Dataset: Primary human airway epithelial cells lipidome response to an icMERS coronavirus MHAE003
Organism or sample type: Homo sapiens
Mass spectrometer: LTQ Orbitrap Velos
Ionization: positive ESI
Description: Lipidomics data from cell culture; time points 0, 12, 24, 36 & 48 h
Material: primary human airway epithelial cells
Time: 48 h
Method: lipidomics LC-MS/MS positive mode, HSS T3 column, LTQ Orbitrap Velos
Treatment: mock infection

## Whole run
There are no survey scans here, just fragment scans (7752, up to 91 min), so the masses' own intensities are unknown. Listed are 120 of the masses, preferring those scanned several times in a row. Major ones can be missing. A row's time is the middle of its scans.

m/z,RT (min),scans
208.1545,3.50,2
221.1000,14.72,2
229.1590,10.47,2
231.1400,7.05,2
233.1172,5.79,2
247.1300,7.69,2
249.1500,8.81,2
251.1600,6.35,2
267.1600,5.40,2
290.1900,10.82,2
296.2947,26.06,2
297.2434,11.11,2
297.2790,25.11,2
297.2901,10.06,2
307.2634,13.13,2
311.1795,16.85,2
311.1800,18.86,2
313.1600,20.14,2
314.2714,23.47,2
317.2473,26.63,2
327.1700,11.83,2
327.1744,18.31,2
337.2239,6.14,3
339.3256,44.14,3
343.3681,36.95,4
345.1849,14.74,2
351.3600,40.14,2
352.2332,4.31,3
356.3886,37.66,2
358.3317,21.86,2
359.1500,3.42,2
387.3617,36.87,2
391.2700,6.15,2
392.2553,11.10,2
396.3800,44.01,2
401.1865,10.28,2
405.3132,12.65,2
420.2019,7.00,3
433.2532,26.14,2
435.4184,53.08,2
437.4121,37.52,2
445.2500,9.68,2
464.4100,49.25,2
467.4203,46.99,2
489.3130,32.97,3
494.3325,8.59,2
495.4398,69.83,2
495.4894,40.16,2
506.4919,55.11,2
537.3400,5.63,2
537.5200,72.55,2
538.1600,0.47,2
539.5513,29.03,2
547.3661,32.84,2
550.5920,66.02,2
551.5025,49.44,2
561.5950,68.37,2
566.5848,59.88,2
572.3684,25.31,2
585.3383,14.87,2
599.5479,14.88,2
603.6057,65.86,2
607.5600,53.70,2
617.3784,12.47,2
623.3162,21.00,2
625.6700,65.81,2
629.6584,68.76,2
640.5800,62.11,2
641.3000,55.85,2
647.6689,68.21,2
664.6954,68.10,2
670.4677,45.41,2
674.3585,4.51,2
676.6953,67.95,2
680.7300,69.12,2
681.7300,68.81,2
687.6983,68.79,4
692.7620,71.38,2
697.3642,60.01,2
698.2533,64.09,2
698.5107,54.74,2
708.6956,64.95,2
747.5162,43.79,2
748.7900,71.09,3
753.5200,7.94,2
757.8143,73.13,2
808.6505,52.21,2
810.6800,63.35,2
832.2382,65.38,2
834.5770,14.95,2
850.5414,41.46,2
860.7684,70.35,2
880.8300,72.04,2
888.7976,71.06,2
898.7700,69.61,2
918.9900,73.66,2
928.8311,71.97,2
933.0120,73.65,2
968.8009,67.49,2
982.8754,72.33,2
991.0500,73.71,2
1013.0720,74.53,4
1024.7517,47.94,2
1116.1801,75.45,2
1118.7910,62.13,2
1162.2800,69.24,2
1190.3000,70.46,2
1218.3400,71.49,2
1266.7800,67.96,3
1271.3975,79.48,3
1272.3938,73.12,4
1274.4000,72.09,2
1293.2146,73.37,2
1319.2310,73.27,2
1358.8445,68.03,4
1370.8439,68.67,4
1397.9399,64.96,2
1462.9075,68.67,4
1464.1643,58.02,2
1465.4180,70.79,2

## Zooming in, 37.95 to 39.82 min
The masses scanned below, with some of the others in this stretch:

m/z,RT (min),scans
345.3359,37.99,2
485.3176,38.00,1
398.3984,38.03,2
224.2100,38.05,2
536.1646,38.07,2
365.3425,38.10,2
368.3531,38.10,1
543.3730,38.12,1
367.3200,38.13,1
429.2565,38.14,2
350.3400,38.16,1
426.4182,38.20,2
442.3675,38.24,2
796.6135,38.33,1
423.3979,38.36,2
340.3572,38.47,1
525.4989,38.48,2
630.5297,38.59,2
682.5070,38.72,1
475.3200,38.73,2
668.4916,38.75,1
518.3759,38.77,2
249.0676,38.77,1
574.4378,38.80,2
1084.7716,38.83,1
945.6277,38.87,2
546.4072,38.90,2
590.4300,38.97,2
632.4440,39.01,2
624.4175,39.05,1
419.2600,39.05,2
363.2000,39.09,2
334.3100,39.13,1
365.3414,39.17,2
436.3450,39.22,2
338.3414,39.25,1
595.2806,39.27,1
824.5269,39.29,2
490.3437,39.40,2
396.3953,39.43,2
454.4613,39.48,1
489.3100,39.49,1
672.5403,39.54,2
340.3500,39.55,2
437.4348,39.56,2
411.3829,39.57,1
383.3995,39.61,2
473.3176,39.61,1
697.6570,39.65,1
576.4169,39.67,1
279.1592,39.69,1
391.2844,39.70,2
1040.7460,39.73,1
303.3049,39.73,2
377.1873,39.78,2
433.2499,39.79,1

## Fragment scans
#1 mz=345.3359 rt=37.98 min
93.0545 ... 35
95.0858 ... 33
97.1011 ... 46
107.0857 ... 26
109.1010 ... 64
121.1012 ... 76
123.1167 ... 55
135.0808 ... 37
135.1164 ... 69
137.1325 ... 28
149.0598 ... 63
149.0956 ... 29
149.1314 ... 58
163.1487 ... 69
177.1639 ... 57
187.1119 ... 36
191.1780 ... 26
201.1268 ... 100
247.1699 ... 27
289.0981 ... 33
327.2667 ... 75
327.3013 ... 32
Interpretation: Best ion formula, uncertain: C21H45O3+. A better scan would help confirm this.

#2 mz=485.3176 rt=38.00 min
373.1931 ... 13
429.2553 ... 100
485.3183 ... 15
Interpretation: Best ion formula, uncertain: C30H46O3P+. Class: Benzene and substituted derivatives.
Assigned peaks: 485.3183 C30H46O3P+ (precursor) | 429.2553 C26H38O3P+ (loss of C4H8) | 373.1931 C22H30O3P+

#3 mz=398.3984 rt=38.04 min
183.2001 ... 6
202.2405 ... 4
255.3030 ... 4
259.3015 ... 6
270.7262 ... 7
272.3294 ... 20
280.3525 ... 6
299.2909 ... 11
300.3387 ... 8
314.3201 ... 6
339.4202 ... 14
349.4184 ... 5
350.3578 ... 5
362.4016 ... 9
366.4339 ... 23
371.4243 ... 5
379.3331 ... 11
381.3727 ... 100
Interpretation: Best ion formula, uncertain: C25H52NO2+.
Assigned peaks: 381.3727 C25H49O2+ (loss of NH3) | 255.3030 C18H39+

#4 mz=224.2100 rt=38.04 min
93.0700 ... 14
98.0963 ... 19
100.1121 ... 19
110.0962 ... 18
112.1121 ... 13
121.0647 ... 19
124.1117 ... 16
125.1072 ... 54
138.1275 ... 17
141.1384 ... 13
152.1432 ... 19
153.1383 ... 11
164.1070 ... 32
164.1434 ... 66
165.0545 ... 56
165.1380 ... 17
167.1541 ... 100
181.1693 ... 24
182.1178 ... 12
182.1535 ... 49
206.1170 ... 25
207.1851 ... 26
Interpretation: Losses from the precursor: C3H9N to 165.1380. Fragments with one fitting formula: 167.1541 C10H19N2+, 165.1380 C10H17N2+, 153.1383 C9H17N2+, 152.1432 C10H18N+, 141.1384 C8H17N2+, 138.1275 C9H16N+, 124.1117 C8H14N+, 110.0962 C7H12N+, 100.1121 C6H14N+, 98.0963 C6H12N+.

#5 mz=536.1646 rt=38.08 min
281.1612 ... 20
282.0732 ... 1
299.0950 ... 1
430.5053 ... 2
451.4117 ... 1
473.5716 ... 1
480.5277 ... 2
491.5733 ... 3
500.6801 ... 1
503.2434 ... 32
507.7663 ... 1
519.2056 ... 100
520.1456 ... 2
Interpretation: Likely siloxane background ion. A better scan would help confirm this.

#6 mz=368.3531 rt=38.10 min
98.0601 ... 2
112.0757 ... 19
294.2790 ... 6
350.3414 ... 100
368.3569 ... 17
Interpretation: Likely formula C23H45NO2 ([M+H]+, ion C23H46NO2+).
Assigned peaks: 350.3414 C23H44NO+ (loss of H2O) | 294.2790 C19H36NO+ (loss of C4H10O) | 112.0757 C6H10NO+
Ranked candidates for C23H45NO2 [M+H]+: CCCCCCCCCCCCCCCCCCNC(=O)CCC(C)=O (in silico), p=10% | N-(3-hydroxypropyl)-3,7,11,15-tetramethylhexadec-2-enamide, CC(=CC(=O)NCCCO)CCCC(C)CCCC(C)CCCC(C)C, p=4% | not listed, p=86%

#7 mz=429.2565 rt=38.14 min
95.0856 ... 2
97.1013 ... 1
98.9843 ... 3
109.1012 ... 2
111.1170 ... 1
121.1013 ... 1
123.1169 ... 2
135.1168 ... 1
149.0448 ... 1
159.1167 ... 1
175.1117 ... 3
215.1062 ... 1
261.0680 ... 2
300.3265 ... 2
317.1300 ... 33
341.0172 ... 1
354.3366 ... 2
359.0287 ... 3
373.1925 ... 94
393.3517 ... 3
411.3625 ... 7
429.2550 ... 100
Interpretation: Tentative formulas, best first: C25H37N2O2S+ 0.09.

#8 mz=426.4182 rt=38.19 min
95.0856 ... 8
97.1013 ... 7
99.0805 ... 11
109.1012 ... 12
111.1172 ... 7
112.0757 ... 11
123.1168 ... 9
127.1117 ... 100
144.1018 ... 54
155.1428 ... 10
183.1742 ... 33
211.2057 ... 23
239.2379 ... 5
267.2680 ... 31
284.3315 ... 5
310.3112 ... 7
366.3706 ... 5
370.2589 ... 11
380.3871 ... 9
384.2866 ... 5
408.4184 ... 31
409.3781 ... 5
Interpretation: Fragments with one fitting formula: 123.1168 C9H15+, 111.1172 C8H15+, 109.1012 C8H13+, 97.1013 C7H13+, 95.0856 C7H11+.

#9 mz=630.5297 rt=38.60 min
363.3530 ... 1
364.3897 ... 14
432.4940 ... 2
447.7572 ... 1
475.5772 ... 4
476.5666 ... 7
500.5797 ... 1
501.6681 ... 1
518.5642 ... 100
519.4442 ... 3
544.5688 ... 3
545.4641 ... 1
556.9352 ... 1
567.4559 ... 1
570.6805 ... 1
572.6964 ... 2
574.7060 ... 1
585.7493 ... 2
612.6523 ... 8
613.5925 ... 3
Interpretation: Likely inorganic or metal-containing ion. A better scan would help confirm this.

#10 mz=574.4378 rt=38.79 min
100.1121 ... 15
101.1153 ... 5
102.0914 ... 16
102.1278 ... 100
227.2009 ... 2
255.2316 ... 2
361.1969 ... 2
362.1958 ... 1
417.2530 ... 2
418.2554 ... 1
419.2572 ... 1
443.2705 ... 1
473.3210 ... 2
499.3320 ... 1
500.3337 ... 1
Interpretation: Tentative formulas, best first: C35H61NO3P+ 0.14. Fragments with one fitting formula: 102.1278 C6H16N+, 100.1121 C6H14N+.

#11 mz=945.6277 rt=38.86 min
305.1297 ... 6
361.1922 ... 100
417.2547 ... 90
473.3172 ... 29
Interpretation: Best ion formula, uncertain: C58H91O6P2+. Class: Benzene and substituted derivatives.
Ranked candidates for C29H45O3P [2M+H]+: bis(2,4-ditert-butylphenyl) methyl phosphite, COP(Oc1ccc(C(C)(C)C)cc1C(C)(C)C)Oc1ccc(C(C)(C)C)cc1C(C)(C)C, p=29% | CC(C)(C)c1ccc(OP(C)(=O)Oc2ccc(C(C)(C)C)cc2C(C)(C)C)c(C(C)(C)C)c1, p=11% | not listed, p=60%

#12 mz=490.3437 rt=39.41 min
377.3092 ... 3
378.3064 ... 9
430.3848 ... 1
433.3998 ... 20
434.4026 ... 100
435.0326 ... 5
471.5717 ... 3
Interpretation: Best ion formula, uncertain: C29H49NO3P+. This ion alone may not settle the call. Some main peaks are unassigned, so the spectrum may be mixed.

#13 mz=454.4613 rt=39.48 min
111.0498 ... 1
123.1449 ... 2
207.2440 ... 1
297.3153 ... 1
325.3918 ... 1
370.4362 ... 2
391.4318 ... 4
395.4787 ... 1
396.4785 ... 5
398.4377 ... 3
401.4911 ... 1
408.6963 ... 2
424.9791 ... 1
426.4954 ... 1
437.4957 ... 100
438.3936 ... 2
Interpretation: Best ion formula, uncertain: C29H60NO2+. Some main peaks are unassigned, so the spectrum may be mixed.

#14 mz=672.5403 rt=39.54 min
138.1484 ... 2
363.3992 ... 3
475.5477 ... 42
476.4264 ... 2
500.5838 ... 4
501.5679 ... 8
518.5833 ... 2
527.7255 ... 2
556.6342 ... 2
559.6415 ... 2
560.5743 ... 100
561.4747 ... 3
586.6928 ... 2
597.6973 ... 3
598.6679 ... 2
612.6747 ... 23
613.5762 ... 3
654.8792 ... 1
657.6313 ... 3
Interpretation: Likely inorganic or metal-containing ion. A better scan would help confirm this.

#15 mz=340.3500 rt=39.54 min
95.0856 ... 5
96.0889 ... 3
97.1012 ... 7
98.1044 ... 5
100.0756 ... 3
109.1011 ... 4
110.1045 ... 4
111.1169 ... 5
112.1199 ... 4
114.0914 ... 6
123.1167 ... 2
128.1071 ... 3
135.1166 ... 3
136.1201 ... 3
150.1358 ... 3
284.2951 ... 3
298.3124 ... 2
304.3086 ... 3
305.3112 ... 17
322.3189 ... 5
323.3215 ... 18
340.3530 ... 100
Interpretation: Fragments with one fitting formula: 135.1166 C10H15+, 123.1167 C9H15+, 111.1169 C8H15+, 109.1011 C8H13+, 97.1012 C7H13+, 95.0856 C7H11+.

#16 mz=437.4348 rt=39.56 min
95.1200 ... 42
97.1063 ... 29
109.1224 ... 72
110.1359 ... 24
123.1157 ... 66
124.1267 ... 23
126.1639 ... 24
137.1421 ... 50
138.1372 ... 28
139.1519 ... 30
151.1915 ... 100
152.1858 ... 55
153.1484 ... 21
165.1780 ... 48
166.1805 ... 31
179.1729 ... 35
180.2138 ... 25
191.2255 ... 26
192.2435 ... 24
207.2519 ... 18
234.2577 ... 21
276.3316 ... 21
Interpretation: Best ion formula, uncertain: C29H57O2+. A better scan would help confirm this. Some main peaks are unassigned, so the spectrum may be mixed.

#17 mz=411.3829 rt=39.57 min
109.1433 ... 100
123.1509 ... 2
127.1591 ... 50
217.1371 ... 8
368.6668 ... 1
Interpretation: Best ion formula, uncertain: C26H51O3+. A better scan would help confirm this. Some main peaks are unassigned, so the spectrum may be mixed.

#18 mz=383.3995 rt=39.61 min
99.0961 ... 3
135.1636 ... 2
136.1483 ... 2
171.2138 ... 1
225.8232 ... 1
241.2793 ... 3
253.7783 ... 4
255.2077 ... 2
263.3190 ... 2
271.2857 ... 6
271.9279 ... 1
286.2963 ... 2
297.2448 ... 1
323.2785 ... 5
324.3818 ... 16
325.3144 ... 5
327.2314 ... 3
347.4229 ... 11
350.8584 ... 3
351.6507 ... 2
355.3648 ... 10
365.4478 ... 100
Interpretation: Composition C24H51N2O+; not identified further. A better scan would help confirm this. Some main peaks are unassigned, so the spectrum may be mixed.

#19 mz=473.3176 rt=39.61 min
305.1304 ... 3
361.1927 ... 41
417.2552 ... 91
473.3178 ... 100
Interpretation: Likely formula C29H45O3P ([M+H]+, ion C29H46O3P+). Class: Benzene and substituted derivatives.
Assigned peaks: 473.3178 C29H46O3P+ (precursor) | 417.2552 C25H38O3P+ (loss of C4H8) | 361.1927 C21H30O3P+

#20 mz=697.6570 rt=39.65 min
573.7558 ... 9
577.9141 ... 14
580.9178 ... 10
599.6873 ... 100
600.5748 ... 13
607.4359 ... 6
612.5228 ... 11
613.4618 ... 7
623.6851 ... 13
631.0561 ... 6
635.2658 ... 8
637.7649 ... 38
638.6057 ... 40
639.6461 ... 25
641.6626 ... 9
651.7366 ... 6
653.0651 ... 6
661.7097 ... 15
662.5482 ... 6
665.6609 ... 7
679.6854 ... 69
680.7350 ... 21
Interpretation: Best ion formula, uncertain: C44H86N2NaO2+. This ion alone may not settle the call. Some main peaks are unassigned, so the spectrum may be mixed.

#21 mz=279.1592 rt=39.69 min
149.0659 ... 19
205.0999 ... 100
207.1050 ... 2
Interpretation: Composition C16H23O4+; not identified further. A better scan would help confirm this.

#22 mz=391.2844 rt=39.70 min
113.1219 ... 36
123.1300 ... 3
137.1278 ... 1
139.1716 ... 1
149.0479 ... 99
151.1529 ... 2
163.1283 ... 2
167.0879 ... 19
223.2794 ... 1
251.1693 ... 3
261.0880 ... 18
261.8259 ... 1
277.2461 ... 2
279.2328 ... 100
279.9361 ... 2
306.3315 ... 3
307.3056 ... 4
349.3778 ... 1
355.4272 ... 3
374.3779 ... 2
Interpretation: Best ion formula, uncertain: C24H39O4+. A better scan would help confirm this. Some main peaks are unassigned, so the spectrum may be mixed.

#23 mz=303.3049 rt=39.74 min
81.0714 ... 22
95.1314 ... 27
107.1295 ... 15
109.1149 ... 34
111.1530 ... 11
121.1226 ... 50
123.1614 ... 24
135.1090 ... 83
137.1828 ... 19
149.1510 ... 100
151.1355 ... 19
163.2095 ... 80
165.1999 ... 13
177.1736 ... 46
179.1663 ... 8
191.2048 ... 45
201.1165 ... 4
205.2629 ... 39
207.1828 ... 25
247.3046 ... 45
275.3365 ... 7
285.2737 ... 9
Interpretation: Composition C22H39+; not identified further. A better scan would help confirm this. Some main peaks are unassigned, so the spectrum may be mixed.

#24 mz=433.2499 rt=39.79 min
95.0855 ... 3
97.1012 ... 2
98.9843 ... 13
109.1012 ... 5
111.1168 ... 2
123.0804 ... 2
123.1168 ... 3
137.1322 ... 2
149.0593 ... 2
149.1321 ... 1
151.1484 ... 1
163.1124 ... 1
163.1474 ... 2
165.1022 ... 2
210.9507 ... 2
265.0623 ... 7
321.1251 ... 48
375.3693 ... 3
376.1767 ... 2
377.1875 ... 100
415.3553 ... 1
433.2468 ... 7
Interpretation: Likely formula C25H37O4P ([M+H]+, ion C25H38O4P+).
Assigned peaks: 433.2468 C25H38O4P+ (precursor) | 377.1875 C21H30O4P+ (loss of C4H8) | 321.1251 C17H22O4P+ | 265.0623 C13H14O4P+ | 109.1012 C8H13+ | 98.9843 H4O4P+

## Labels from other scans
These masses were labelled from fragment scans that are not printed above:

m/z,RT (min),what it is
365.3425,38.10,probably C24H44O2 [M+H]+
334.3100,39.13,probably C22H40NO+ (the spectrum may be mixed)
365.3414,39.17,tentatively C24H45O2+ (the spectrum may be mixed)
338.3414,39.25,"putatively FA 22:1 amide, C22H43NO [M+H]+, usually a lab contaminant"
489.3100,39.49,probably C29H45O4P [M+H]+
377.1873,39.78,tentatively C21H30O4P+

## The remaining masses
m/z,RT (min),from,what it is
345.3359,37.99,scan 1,tentatively C21H45O3+
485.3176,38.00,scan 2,tentatively C30H46O3P+
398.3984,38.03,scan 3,tentatively C25H52NO2+
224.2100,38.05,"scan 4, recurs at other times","no label (perhaps background, or a peak's tail)"
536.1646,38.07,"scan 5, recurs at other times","probably a siloxane background ion (perhaps background, or a peak's tail)"
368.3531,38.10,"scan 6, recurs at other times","probably C23H45NO2 [M+H]+ (perhaps background, or a peak's tail)"
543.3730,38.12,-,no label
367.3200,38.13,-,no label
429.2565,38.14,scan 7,no label
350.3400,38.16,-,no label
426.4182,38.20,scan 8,no label
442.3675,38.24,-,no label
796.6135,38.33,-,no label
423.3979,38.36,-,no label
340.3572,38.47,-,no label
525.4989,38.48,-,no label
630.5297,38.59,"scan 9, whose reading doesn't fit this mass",no label
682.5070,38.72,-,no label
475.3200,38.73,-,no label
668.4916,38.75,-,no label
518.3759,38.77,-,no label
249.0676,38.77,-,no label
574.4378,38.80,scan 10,no label
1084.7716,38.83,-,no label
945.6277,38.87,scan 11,tentatively C58H91O6P2+
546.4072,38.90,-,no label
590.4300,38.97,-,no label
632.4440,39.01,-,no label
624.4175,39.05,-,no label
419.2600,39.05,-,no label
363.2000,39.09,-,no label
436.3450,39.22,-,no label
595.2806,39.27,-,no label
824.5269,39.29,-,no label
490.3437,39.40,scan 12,tentatively C29H49NO3P+ (the spectrum may be mixed)
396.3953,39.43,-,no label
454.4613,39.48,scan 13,tentatively C29H60NO2+ (the spectrum may be mixed)
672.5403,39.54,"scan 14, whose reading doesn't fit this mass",no label
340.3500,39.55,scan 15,no label
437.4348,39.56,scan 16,tentatively C29H57O2+ (the spectrum may be mixed)
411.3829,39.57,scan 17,tentatively C26H51O3+ (the spectrum may be mixed)
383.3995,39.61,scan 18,probably C24H51N2O+ (the spectrum may be mixed)
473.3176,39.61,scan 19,probably C29H45O3P [M+H]+
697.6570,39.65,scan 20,tentatively C44H86N2NaO2+ (the spectrum may be mixed)
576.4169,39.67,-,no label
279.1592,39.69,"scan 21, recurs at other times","probably C16H23O4+ (perhaps background, or a peak's tail)"
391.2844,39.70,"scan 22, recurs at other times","tentatively C24H39O4+ (the spectrum may be mixed) (perhaps background, or a peak's tail)"
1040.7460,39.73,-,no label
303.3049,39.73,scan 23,probably C22H39+ (the spectrum may be mixed)
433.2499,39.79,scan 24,probably C25H37O4P [M+H]+